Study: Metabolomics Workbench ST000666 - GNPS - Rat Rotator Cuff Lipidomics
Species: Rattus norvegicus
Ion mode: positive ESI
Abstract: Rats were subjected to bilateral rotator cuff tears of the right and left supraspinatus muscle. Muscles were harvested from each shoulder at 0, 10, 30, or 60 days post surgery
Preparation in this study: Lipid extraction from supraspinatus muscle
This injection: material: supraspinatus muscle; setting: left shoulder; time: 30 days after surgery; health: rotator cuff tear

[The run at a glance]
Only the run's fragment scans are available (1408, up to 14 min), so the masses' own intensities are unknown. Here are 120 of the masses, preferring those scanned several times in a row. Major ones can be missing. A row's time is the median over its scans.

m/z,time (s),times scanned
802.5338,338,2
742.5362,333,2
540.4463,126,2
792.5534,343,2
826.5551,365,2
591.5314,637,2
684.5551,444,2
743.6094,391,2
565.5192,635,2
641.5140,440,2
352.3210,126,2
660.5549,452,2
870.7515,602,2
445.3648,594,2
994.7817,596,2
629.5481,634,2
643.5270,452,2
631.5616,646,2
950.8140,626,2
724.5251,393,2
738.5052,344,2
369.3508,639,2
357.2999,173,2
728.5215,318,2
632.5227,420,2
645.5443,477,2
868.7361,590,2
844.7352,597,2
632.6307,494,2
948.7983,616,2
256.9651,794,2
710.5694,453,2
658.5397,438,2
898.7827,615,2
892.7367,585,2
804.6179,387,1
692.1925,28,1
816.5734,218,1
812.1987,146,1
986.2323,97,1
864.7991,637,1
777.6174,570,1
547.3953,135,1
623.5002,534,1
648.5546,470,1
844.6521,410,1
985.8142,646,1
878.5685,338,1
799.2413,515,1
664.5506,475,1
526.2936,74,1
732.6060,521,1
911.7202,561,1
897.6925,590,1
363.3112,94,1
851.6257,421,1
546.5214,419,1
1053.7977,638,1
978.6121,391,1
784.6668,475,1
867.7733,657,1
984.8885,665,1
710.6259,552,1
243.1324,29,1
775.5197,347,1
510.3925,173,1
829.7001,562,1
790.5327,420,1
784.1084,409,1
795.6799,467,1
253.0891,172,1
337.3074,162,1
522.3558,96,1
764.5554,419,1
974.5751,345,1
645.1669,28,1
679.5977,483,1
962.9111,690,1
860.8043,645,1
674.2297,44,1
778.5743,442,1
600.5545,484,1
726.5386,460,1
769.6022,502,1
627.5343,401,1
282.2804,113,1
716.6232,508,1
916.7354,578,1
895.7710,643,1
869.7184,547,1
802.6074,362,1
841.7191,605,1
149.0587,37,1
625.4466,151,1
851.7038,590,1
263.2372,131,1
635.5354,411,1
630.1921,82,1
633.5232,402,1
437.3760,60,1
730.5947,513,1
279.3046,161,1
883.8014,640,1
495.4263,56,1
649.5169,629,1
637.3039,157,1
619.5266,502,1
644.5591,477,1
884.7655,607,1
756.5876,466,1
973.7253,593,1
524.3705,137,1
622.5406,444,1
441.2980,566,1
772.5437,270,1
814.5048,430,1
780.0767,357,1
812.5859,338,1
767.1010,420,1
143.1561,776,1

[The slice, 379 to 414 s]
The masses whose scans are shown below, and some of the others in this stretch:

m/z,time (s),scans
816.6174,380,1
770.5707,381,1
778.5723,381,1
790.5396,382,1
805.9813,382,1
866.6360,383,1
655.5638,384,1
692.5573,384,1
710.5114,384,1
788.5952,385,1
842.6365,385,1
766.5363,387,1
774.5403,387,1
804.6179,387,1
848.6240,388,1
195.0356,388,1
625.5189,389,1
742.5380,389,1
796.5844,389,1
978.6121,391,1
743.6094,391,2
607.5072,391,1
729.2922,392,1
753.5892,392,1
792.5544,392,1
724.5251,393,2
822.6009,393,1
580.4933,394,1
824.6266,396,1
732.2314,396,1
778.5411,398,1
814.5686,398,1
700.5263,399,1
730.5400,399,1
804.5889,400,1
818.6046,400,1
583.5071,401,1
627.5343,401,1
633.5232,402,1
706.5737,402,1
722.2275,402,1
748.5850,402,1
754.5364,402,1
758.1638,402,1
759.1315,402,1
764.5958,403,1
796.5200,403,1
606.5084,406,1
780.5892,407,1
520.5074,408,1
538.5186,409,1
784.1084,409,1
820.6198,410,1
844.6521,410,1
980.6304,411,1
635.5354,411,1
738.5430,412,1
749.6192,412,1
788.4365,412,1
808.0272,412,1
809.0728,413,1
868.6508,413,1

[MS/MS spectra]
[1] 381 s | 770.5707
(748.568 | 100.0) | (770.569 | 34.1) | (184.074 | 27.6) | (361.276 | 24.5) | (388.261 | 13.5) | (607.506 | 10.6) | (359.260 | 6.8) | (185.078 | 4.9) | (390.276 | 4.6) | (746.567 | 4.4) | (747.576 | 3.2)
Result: Ion formula probably C43H81NO8P+.

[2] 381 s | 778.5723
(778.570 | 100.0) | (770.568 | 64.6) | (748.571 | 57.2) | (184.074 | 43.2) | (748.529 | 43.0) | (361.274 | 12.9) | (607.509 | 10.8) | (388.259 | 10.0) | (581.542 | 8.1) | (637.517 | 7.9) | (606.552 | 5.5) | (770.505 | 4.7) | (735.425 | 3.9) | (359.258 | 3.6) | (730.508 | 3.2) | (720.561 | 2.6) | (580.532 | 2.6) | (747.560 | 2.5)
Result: Ion formula probably C45H81NO7P+. This scan alone may not settle the call. (p = 0.71).
Assigned peaks:
- 184.074 C5H15NO4P+
- 359.258 C23H35O3+
- 361.274 C23H37O3+
- 388.259 C24H36O4+•
- 748.529 C43H75NO7P+
- 778.570 precursor

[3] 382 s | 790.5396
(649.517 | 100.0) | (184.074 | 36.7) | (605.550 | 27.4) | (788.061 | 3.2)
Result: Ion formula probably C45H77NO8P+.

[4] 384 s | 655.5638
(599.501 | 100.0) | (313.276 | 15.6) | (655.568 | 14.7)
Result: Reads as inorganic or metal-containing ion. (p = 0.80)

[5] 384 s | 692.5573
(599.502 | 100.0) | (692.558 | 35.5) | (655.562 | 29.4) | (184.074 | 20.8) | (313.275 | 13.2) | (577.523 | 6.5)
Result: Reads as inorganic or metal-containing ion. (p = 0.80)

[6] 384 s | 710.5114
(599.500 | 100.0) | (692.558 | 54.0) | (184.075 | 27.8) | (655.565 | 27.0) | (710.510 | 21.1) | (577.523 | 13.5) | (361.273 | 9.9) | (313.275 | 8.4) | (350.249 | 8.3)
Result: Ion C40H73NO7P+, likely [M+H]+ of C40H72NO7P; structure open. (p = 0.90). Class: Glycerophospholipids. This scan alone may not settle the call.
Assigned peaks:
- 184.075 C12H10NO+
- 313.275 C19H37O3+
- 350.249 C24H32NO+
- 361.273 C23H37O3+
- 577.523 C37H69O4+
- 599.500 C39H67O4+
- 710.510 precursor

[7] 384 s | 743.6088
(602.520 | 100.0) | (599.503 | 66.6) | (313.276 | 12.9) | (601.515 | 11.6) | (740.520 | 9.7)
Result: Ranked ion formulas (unconfirmed): C42H83N2O8+, score 0.08.

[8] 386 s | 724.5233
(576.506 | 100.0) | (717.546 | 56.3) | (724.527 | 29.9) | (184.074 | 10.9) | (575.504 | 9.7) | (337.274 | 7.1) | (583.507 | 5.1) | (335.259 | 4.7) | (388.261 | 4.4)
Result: Ion formula probably C41H75NO7P+. This scan alone may not settle the call. (p = 0.71).
Assigned peaks:
- 184.074 C5H15NO4P+
- 335.259 C21H35O3+
- 337.274 C21H37O3+
- 388.261 C20H39NO4P+
- 575.504 C37H67O4+
- 583.507 C39H67O3+
- 724.527 precursor

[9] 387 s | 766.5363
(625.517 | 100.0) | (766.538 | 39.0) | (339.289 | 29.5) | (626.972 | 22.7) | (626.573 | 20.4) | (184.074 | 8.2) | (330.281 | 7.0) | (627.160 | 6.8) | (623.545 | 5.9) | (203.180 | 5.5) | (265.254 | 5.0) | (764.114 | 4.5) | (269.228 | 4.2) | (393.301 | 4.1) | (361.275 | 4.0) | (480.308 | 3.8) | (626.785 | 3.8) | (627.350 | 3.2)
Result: Ion formula C43H77NO8P+; adduct and structure open.

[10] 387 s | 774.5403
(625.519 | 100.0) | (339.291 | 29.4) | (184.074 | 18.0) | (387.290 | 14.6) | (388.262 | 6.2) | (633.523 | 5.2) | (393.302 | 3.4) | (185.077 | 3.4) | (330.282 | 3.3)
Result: Ion formula probably C45H77NO7P+. (p = 0.77). Class: Glycerophospholipids.
Assigned peaks:
- 184.074 C5H15NO4P+
- 339.291 C21H39O3+
- 387.290 C25H39O3+

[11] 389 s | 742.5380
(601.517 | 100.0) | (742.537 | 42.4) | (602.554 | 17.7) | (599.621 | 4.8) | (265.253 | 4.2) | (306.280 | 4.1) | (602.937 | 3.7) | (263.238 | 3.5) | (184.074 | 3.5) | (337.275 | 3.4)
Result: phosphatidylethanolamine; PE 36:3; C41H76NO8P; [M+H]+. Only the total of carbons and double bonds is known.
Assigned peaks:
- 265.253 C18H33O+
- 306.280 C20H36NO+
- 601.517 C39H69O4+
- 602.554 C39H72NO3+
- 742.537 precursor

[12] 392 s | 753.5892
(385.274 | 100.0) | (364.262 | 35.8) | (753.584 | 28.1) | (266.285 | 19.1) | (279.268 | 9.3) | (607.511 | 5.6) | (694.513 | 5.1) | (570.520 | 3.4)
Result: Tentatively the lipid SM 36:1;O2 (C41H83N2O6P, [M+Na]+). (p = 0.65).
Assigned peaks:
- 266.285 C18H36N+
- 279.268 C19H35O+
- 694.513 C38H74NNaO6P+
- 753.584 precursor

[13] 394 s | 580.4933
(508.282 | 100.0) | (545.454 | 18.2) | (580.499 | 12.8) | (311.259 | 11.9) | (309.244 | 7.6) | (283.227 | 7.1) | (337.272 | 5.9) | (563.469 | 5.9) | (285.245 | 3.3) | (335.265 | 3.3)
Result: Ion formula C35H66NO5+; adduct and structure open. Some main peaks are unassigned, so the spectrum may be mixed.

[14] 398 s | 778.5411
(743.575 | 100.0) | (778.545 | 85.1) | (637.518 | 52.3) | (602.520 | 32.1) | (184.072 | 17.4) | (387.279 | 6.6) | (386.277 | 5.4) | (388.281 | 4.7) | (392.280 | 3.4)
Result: Ion formula probably C44H77NO8P+. This scan alone may not settle the call.

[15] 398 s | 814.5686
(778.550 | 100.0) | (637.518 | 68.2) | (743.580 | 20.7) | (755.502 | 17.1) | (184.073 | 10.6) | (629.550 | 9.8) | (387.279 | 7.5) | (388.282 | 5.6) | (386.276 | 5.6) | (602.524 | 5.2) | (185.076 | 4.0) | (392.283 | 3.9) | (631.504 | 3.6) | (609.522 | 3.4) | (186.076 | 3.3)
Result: Likely the lipid PC O-38:6 (C46H82NO7P, [M+Na]+). Another ion of the same compound would help confirm this. (p = 0.71).
Assigned peaks:
- 388.282 C22H39NNaO3+
- 755.502 C43H73NaO7P+

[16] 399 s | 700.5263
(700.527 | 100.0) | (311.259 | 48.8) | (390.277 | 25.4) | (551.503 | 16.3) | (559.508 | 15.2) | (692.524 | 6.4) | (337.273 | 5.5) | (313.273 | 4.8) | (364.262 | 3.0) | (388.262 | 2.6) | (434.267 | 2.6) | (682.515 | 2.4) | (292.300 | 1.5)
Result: Ion C39H75NO7P+, likely [M+H]+ of C39H74NO7P; structure open. (p = 0.93). Class: Glycerophospholipids.
Assigned peaks:
- 311.259 C19H35O3+
- 313.273 C19H37O3+
- 337.273 C21H37O3+
- 388.262 C20H39NO4P+
- 390.277 C20H41NO4P+
- 434.267 C21H41NO6P+
- 551.503 C35H67O4+
- 559.508 C37H67O3+
- 682.515 C39H73NO6P+
- 700.527 precursor

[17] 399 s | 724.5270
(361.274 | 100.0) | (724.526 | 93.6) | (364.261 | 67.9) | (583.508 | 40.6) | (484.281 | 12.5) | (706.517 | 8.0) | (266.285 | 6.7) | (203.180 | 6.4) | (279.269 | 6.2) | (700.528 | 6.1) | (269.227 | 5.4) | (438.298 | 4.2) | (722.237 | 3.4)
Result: Tentatively the lipid PE O-36:5 (C41H74NO7P, [M+H]+). (p = 0.59).
Assigned peaks:
- 203.180 C15H23+
- 266.285 C18H36N+
- 269.227 C20H29+
- 279.269 C19H35O+
- 361.274 C23H37O3+
- 364.261 C18H39NO4P+
- 438.298 C21H45NO6P+
- 484.281 C25H43NO6P+
- 583.508 C39H67O3+
- 706.517 C41H73NO6P+
- 724.526 precursor

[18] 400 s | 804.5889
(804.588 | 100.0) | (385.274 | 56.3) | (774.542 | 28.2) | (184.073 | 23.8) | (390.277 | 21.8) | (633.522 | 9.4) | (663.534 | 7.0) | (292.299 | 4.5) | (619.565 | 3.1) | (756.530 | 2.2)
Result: Ion formula probably C47H83NO7P+. (p = 0.79). Class: Glycerophospholipids.
Assigned peaks:
- 184.073 C5H15NO4P+
- 292.299 C20H38N+
- 390.277 C20H41NO4P+
- 619.565 C40H75O4+
- 774.542 C45H77NO7P+
- 804.588 precursor

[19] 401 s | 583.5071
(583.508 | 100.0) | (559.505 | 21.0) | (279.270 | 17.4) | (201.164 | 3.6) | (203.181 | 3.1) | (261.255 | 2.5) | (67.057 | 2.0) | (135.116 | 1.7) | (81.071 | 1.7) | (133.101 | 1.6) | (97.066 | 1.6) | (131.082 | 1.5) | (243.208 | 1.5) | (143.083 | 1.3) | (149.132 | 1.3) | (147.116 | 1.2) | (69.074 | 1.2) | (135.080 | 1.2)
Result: Low-mass fragments fit 147.116 C11H15+, 135.116 C10H15+, 133.101 C10H13+, 97.066 C6H9O+, 81.071 C6H9+.

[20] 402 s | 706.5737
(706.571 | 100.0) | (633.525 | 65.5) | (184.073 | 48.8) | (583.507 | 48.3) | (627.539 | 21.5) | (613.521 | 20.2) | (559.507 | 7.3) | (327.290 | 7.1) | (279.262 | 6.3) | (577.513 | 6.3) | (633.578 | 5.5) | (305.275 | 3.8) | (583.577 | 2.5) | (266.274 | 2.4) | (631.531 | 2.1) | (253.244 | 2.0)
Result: Level 3: PC O-31:0 | C39H80NO7P | [M+H]+. Sum composition; the individual chains are not resolved.
Assigned peaks:
- 184.073 C5H15NO4P+
- 327.290 C20H39O3+
- 559.507 C37H67O3+
- 633.525 C36H74O6P+
- 706.571 precursor

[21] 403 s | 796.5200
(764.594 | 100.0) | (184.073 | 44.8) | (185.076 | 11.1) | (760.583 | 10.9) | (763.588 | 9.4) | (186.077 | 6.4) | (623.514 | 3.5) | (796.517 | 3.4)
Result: Ion formula probably C45H76NNaO7P+. Another ion of the same compound would help confirm this.

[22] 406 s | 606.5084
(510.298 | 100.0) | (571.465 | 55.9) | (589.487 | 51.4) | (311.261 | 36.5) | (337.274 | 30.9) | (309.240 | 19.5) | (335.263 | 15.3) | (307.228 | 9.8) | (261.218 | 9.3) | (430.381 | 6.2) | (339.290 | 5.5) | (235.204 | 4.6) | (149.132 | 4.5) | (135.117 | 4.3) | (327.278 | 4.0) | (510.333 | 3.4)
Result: Ion formula C37H68NO5+; adduct and structure open.

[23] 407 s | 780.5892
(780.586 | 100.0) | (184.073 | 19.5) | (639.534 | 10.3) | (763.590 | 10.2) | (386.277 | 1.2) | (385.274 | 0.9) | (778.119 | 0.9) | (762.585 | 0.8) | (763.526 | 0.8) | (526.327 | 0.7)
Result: Ion formula probably C45H83NO7P+. (p = 0.79). Class: Glycerophospholipids.
Assigned peaks:
- 184.073 C5H15NO4P+
- 763.590 C45H82NO6P+•
- 780.586 precursor

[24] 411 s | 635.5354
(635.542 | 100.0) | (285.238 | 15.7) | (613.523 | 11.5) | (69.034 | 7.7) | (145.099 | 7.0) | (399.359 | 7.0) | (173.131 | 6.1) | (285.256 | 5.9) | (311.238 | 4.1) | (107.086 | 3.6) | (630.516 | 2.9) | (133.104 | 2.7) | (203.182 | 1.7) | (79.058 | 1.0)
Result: Low-mass fragments fit 107.086 C8H11+, 69.034 C4H5O+.

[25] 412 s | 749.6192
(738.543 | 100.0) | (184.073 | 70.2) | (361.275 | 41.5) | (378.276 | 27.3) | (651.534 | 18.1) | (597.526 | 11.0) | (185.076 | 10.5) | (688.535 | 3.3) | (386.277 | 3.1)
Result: Ion formula probably C41H86N2O7P+. This scan alone may not settle the call. (p = 0.71).
Assigned peaks:
- 184.073 C5H15NO4P+
- 378.276 C19H41NO4P+
- 597.526 C40H69O3+
- 651.534 C36H76O7P+

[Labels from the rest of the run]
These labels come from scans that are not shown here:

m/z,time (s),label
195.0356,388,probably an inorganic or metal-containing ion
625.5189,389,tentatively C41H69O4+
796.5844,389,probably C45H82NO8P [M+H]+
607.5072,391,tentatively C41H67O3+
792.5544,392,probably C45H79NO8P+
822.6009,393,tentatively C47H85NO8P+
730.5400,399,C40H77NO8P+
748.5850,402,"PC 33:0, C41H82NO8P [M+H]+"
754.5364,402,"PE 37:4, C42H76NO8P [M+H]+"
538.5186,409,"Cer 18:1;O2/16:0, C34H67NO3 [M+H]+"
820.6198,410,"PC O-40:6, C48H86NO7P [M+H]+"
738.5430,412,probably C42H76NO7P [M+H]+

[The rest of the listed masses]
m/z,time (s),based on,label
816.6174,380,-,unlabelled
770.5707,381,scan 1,tentatively C43H81NO8P+
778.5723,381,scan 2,tentatively C45H81NO7P+
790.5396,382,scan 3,tentatively C45H77NO8P+
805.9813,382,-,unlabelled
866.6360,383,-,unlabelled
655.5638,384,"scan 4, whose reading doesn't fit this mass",unlabelled
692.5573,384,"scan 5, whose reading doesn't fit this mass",unlabelled
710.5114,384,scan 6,probably C40H72NO7P [M+H]+
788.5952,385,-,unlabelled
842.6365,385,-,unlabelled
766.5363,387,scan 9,probably C43H77NO8P+
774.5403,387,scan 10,tentatively C45H77NO7P+
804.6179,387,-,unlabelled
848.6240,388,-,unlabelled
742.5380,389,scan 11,"PE 36:3, C41H76NO8P [M+H]+"
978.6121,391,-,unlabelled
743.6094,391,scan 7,unlabelled
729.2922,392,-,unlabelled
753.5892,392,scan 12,"tentatively SM 36:1;O2, C41H83N2O6P [M+Na]+"
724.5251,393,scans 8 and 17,"tentatively PE O-36:5, C41H74NO7P [M+H]+"
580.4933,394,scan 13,probably C35H66NO5+ (the spectrum may be mixed)
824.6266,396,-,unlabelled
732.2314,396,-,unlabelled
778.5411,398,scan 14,tentatively C44H77NO8P+
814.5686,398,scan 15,"likely PC O-38:6, C46H82NO7P [M+Na]+"
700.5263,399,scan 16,probably C39H74NO7P [M+H]+
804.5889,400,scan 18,tentatively C47H83NO7P+
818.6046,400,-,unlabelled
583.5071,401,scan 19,unlabelled
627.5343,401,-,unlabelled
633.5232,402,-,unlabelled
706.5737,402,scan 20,"PC O-31:0, C39H80NO7P [M+H]+"
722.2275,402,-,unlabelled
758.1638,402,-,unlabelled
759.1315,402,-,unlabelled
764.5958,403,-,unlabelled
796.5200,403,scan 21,tentatively C45H76NNaO7P+
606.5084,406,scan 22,probably C37H68NO5+
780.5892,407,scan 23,tentatively C45H83NO7P+
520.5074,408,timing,probably [M+H-H2O]+ of the molecule that gives 538.5186 (Cer 18:1;O2/16:0)
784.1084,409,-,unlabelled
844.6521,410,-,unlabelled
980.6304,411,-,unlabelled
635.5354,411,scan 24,unlabelled
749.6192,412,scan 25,tentatively C41H86N2O7P+
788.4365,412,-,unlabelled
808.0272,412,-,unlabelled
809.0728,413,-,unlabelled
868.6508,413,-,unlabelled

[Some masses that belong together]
- At 409 s, 2 masses probably come from one molecule, Cer 18:1;O2/16:0 (C34H67NO3): 538.5186 [M+H]+ and 520.5074 [M+H-H2O]+.